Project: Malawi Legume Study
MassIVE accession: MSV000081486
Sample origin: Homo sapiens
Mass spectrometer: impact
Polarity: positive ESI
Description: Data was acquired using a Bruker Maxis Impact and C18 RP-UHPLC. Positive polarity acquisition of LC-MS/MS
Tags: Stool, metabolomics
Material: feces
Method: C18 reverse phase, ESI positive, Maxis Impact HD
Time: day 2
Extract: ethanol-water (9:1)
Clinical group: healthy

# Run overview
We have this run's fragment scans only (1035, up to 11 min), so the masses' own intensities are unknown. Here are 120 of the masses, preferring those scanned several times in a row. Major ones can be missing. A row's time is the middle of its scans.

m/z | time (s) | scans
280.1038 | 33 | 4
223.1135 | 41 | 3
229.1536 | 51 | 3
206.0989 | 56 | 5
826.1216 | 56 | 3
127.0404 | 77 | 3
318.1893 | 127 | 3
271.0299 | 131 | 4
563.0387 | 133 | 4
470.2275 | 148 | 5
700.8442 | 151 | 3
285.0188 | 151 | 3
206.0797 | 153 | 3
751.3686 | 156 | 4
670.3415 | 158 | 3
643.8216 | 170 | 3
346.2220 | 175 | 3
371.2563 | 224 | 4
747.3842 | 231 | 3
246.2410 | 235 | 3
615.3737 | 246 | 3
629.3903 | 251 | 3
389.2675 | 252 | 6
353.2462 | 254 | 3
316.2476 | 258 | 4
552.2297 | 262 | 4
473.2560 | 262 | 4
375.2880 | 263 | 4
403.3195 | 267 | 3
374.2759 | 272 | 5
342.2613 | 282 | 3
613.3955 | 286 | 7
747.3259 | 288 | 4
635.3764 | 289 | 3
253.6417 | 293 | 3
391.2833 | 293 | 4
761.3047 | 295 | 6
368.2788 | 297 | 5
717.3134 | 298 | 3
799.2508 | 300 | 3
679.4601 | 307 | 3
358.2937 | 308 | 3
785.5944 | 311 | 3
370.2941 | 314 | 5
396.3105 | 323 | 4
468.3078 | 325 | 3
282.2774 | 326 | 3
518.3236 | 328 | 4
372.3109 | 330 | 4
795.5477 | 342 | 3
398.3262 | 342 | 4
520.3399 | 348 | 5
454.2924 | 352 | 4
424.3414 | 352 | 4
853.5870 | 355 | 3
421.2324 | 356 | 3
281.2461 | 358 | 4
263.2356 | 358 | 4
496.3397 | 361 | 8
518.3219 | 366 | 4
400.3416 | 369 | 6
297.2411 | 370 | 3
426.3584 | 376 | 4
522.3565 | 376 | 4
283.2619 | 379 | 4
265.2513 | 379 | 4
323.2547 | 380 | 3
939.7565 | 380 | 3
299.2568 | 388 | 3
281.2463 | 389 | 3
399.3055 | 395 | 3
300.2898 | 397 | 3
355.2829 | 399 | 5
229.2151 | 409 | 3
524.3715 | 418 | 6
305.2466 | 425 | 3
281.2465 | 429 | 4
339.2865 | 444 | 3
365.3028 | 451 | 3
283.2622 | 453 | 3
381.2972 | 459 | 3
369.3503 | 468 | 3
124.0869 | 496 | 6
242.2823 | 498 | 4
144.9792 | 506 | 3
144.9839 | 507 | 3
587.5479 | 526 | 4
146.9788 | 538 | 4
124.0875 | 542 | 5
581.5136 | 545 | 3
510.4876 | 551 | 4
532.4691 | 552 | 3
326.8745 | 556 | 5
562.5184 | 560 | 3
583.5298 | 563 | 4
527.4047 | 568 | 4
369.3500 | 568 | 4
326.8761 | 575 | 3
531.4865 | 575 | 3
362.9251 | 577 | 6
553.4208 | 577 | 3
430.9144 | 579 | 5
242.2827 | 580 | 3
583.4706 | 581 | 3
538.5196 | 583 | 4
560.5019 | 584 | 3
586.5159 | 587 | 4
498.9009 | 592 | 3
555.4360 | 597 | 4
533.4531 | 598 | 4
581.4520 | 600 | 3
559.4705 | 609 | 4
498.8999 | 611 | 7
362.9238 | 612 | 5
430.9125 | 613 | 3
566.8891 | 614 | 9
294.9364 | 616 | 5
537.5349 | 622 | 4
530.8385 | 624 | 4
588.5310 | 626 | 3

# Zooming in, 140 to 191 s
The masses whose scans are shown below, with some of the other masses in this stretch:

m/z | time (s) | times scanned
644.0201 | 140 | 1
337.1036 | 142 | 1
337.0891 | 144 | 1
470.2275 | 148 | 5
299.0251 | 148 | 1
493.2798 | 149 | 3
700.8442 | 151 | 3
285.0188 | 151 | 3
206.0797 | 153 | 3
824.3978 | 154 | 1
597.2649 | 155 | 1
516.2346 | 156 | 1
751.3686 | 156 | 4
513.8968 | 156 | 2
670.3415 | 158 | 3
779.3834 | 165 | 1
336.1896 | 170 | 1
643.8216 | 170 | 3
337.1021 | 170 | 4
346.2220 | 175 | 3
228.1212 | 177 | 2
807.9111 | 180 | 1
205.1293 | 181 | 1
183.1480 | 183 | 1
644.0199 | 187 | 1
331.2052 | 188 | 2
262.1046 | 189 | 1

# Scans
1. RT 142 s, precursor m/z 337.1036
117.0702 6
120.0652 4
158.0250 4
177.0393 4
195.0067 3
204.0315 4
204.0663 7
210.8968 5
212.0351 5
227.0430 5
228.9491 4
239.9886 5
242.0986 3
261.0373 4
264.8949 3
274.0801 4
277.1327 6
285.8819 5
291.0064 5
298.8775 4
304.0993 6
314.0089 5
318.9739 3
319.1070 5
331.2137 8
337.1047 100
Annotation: Best ion formula, uncertain: C18H18NaO5+. This ion alone may not settle the call.

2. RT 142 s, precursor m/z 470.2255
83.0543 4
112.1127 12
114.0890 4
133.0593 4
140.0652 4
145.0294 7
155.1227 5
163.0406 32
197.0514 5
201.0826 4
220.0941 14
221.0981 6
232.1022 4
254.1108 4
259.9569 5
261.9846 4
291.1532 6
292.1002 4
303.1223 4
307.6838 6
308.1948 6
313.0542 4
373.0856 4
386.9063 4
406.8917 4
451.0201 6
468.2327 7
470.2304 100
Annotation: Best ion formula, uncertain: C25H32N3O6+. Estimated probability 0.54.
Structure candidates for C25H31N3O6 [M+H]+, most likely first: NCCCCN(CCCNC(=O)C=Cc1ccc(O)c(O)c1)C(=O)C=Cc1ccc(O)c(O)c1, p=0.08; Di-caffeoyl-spermidine, O=C(C=Cc1ccc(O)c(O)c1)NCCCCNCCCNC(=O)C=Cc1ccc(O)c(O)c1, p=0.08; other, p=0.84
Peak formulas, by exact mass: 112.1127 = C7H14N+; 133.0593 = C4H9N2O3+; 145.0294 = C9H5O2+; 254.1108 = C11H16N3O4+; 291.1532 = C12H23N2O6+ (C13H9N lost); 303.1223 = C17H19O5+ (C8H13N3O lost); 308.1948 = C16H26N3O3+ (C9H6O3 lost); 470.2304 = C25H32N3O6+ precursor

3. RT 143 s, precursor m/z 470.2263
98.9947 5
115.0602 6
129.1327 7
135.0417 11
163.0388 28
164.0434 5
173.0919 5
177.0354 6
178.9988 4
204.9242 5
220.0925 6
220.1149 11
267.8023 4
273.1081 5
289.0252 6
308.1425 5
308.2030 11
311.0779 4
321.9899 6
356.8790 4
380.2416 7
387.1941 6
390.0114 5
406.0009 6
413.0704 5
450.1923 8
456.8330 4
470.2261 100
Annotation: The ion is C25H32N3O6+. A better scan would help confirm this.

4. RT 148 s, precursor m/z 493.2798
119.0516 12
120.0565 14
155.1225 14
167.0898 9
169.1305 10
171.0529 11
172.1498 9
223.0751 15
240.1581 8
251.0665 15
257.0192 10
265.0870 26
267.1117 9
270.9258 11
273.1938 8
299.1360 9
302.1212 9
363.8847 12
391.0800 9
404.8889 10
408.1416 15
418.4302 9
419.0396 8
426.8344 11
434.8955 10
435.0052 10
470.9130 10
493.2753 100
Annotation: The ion is C28H37N4O4+. A better scan would help confirm this.

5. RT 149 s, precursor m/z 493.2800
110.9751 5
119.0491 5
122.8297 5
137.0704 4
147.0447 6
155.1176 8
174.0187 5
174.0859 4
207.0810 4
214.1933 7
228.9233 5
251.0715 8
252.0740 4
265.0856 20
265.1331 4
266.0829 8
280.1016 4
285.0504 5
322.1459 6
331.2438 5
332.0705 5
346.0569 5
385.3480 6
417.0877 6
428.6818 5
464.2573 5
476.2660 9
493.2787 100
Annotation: Tentatively O=C1C2c3cc(ccc3OC2c2ccc(O)cc2)C2CC(O)=NCCCN1CCCCNCCCN2 or a related isomer (C28H36N4O4, [M+H]+). A better scan would help confirm this. Estimated probability 0.51.
Structure candidates for C28H36N4O4 [M+H]+, most likely first: O=C1C2c3cc(ccc3OC2c2ccc(O)cc2)C2CC(O)=NCCCN1CCCCNCCCN2, p=0.34; O=C1CC2NCCCNCCCCN(CCCN1)C(=O)C1c3c(cccc32)OC1c1ccc(O)cc1, p=0.10; O=C1CC2NCCCNCCCCN(CCCN1)C(=O)C=Cc1ccc(O)c(c1)Oc1ccc2cc1, p=0.05; other, p=0.51
Peak formulas, by exact mass: 119.0491 = C8H7O+; 137.0704 = C7H9N2O+; 147.0447 = C9H7O2+; 155.1176 = C8H15N2O+; 174.0859 = C6H12N3O3+; 207.0810 = C15H11O+; 251.0715 = C16H11O3+; 252.0740 = C14H10N3O2+; 265.0856 = C17H13O3+; 265.1331 = C17H17N2O+; 266.0829 = C16H12NO3+; 322.1459 = C20H20NO3+ (C8H17N3O lost); 331.2438 = C25H31+ (C3H6N4O4 lost); 464.2573 = C27H34N3O4+ (CH3N lost); 493.2787 = C28H37N4O4+ precursor

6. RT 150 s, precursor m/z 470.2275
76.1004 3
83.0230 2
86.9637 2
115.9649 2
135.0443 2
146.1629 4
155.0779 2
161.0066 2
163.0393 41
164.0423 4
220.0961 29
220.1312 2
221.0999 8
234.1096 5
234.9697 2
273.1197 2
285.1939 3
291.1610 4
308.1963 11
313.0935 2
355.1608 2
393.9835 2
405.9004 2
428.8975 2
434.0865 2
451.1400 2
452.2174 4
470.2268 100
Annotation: Likely Di-caffeoyl-spermidine, O=C(C=Cc1ccc(O)c(O)c1)NCCCCNCCCNC(=O)C=Cc1ccc(O)c(O)c1 or a close isomer (C25H31N3O6, [M+H]+). Estimated probability 0.76.
Structure candidates for C25H31N3O6 [M+H]+, most likely first: Di-caffeoyl-spermidine, O=C(C=Cc1ccc(O)c(O)c1)NCCCCNCCCNC(=O)C=Cc1ccc(O)c(O)c1, p=0.41; NCCCCN(CCCNC(=O)C=Cc1ccc(O)c(O)c1)C(=O)C=Cc1ccc(O)c(O)c1, p=0.05; NCCCN(CCCCNC(=O)C=Cc1ccc(O)c(O)c1)C(=O)C=Cc1ccc(O)c(O)c1, p=0.04; other, p=0.50
Peak formulas, by exact mass: 83.0230 = C3H3N2O+; 135.0443 = C8H7O2+; 163.0393 = C9H7O3+; 220.0961 = C12H14NO3+; 285.1939 = C18H25N2O+ (C7H7NO5 lost); 308.1963 = C16H26N3O3+ (C9H6O3 lost); 355.1608 = C20H23N2O4+ (C5H9NO2 lost); 452.2174 = C25H30N3O5+ (H2O lost); 470.2268 = C25H32N3O6+ precursor

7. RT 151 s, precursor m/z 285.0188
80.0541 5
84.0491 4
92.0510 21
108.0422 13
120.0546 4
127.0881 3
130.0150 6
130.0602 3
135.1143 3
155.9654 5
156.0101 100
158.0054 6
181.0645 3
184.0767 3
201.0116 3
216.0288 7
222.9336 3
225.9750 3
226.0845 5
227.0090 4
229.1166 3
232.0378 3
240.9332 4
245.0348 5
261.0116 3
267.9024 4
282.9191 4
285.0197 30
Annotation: Tentatively Sulfachloropyridazine, Nc1ccc(S(=O)(=O)Nc2ccc(Cl)nn2)cc1 (C10H9ClN4O2S, [M+H]+). Estimated probability 0.58. Class: Benzene and substituted derivatives.
Structure candidates for C10H9ClN4O2S [M+H]+, most likely first: Sulfachloropyridazine, Nc1ccc(S(=O)(=O)Nc2ccc(Cl)nn2)cc1, p=0.58; Sulfaclozine, Nc1ccc(S(=O)(=O)Nc2cncc(Cl)n2)cc1, p=0.34; sulfachlorpyrazine, Nc1ccc(S(=O)(=O)Nc2cnc(Cl)cn2)cc1, p=0.05; other, p=0.03
Peak formulas, by exact mass: 130.0150 = C4H5ClN3+ (C6H5NO2S lost); 155.9654 = C6H3ClNS+ (C4H7N3O2 lost); 156.0101 = C6H6NO2S+ (C4H4ClN3 lost); 285.0197 = C10H10ClN4O2S+ precursor

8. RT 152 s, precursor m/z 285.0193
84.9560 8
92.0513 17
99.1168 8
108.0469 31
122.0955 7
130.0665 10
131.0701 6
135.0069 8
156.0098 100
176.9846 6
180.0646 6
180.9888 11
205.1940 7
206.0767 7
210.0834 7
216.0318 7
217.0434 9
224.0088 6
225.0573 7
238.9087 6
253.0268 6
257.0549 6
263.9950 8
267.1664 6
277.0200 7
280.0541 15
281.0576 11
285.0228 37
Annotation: Tentatively Sulfachloropyridazine, Nc1ccc(S(=O)(=O)Nc2ccc(Cl)nn2)cc1 (C10H9ClN4O2S, [M+H]+). Estimated probability 0.58. Class: Benzene and substituted derivatives.
Structure candidates for C10H9ClN4O2S [M+H]+, most likely first: Sulfachloropyridazine, Nc1ccc(S(=O)(=O)Nc2ccc(Cl)nn2)cc1, p=0.58; Sulfaclozine, Nc1ccc(S(=O)(=O)Nc2cncc(Cl)n2)cc1, p=0.25; other, p=0.17
Peak formulas, by exact mass: 130.0665 = C9H8N+ (CH2ClN3O2S lost); 285.0228 = C10H10ClN4O2S+ precursor

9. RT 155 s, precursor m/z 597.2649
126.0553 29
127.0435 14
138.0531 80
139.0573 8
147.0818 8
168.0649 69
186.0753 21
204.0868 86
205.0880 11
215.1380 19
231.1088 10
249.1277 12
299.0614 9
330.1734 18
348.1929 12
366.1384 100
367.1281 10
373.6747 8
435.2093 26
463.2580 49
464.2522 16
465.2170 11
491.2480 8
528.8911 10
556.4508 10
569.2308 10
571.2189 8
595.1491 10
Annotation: Losses from the precursor: C6H10O5 to 435.2093. No formula scored well. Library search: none.

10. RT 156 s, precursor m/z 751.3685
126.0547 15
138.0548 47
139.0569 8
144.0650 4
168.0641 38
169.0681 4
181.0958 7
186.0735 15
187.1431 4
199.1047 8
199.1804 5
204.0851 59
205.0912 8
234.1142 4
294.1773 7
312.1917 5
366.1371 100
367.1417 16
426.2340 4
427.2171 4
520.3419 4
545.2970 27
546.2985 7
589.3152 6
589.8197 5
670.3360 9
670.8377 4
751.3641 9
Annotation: No formula scored well. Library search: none.

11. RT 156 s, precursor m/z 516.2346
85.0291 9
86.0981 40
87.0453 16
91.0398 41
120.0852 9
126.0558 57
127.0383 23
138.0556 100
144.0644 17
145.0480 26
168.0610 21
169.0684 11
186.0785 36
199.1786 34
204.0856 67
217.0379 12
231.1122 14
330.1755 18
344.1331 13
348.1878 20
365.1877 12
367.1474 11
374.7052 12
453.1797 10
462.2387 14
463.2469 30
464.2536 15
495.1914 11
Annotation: Small ions: 87.0453 C4H7O2+, 86.0981 C5H12N+, 85.0291 C4H5O2+. No formula scored well. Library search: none.

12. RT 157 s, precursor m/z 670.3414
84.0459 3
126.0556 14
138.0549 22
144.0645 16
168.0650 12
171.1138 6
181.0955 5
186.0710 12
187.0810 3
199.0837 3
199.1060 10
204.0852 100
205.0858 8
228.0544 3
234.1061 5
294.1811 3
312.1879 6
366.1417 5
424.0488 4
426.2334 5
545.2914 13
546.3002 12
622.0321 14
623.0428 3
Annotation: No formula scored well. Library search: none.

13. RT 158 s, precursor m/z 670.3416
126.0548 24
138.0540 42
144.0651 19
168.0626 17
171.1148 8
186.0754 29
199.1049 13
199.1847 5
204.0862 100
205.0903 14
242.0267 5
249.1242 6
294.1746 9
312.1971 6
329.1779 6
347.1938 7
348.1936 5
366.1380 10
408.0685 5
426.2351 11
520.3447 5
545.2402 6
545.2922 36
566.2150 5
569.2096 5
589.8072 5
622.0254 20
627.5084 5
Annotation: No formula scored well. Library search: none.

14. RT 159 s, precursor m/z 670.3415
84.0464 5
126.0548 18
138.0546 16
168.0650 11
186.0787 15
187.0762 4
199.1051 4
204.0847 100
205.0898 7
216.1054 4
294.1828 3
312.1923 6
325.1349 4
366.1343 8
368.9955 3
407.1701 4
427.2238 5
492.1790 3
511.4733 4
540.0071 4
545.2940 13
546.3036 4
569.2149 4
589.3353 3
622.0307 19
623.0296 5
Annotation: No formula scored well. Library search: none.

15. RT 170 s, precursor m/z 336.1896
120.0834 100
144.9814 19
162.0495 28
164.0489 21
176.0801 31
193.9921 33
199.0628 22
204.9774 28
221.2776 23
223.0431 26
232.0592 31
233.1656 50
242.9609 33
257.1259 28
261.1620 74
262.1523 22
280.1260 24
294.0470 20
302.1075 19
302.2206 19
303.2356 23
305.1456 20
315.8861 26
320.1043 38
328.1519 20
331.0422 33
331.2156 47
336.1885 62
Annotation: Best ion formula, uncertain: C17H26N3O4+. A better scan would help confirm this. Some main peaks are unassigned, so the spectrum may be mixed.

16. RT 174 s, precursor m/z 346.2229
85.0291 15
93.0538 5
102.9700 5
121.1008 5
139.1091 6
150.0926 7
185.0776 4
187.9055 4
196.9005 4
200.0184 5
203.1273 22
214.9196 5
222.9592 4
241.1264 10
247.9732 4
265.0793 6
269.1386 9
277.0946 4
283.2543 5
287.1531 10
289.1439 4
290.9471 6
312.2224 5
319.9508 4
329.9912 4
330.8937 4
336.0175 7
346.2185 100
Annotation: Best ion formula, uncertain: C17H32NO6+. A better scan would help confirm this.

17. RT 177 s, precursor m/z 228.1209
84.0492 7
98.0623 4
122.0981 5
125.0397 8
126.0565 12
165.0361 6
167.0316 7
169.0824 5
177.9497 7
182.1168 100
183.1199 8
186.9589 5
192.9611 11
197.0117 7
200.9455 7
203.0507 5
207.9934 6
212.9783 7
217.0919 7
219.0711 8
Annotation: Best ion formula, uncertain: C11H18NO4+. Estimated probability 0.56.
Peak formulas, by exact mass: 122.0981 = C8H12N+ (C3H6O4 lost); 126.0565 = C6H8NO2+ (C5H10O2 lost); 182.1168 = C10H16NO2+ (CH2O2 lost)

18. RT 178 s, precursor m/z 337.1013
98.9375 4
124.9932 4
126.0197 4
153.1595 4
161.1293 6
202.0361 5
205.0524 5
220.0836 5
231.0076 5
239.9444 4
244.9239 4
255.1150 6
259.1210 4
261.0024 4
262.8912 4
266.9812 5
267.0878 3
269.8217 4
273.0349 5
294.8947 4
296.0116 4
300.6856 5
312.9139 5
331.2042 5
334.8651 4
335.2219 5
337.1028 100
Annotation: Best ion formula, uncertain: C18H18NaO5+. This ion alone may not settle the call.

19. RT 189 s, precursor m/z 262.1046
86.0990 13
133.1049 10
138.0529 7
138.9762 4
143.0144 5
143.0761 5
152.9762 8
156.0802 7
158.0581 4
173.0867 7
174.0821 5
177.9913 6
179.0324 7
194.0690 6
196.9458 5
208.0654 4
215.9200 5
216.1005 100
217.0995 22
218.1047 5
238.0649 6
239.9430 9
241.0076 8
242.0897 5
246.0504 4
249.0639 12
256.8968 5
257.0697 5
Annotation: Best ion formula, uncertain: C14H16NO4+. A better scan would help confirm this. Estimated probability 0.77.
Peak formulas, by exact mass: 138.0529 = C7H8NO2+ (C7H8O2 lost); 156.0802 = C11H10N+ (C3H6O4 lost); 158.0581 = C10H8NO+ (C4H8O3 lost); 179.0324 = C9H7O4+ (C5H9N lost); 216.1005 = C13H14NO2+ (CH2O2 lost)

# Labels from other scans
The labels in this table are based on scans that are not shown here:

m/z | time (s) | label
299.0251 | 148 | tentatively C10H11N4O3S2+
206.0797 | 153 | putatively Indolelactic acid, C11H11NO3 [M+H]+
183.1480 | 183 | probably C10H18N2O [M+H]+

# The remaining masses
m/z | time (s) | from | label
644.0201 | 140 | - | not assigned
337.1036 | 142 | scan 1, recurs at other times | tentatively C18H18NaO5+ (perhaps background, or a peak's tail)
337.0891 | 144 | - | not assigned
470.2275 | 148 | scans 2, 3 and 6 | likely Di-caffeoyl-spermidine or an isomer, C25H31N3O6 [M+H]+
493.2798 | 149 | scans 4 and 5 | tentatively O=C1C2c3cc(ccc3OC2c2ccc(O)cc2)C2CC(O)=NCCCN1CCCCNCCCN2 or an isomer, C28H36N4O4 [M+H]+
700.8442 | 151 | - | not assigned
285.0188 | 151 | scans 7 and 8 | tentatively Sulfachloropyridazine, C10H9ClN4O2S [M+H]+, often an added standard
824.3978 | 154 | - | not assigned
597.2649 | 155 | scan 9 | not assigned
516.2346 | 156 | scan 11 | not assigned
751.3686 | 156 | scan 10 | not assigned
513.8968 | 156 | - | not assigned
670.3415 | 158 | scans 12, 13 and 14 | not assigned
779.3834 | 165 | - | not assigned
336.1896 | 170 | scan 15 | tentatively C17H26N3O4+ (the spectrum may be mixed)
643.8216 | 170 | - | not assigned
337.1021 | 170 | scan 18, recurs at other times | tentatively C18H18NaO5+ (perhaps background, or a peak's tail)
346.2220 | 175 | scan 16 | tentatively C17H32NO6+
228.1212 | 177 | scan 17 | tentatively C11H18NO4+
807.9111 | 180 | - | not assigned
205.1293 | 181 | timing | probably [M+Na]+ of the molecule that gives 183.1480 (C10H18N2O)
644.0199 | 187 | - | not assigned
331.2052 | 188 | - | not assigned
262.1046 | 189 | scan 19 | tentatively C14H16NO4+

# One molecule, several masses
- At 183 s, 2 masses probably come from one molecule, C10H18N2O: 183.1480 [M+H]+ and 205.1293 [M+Na]+.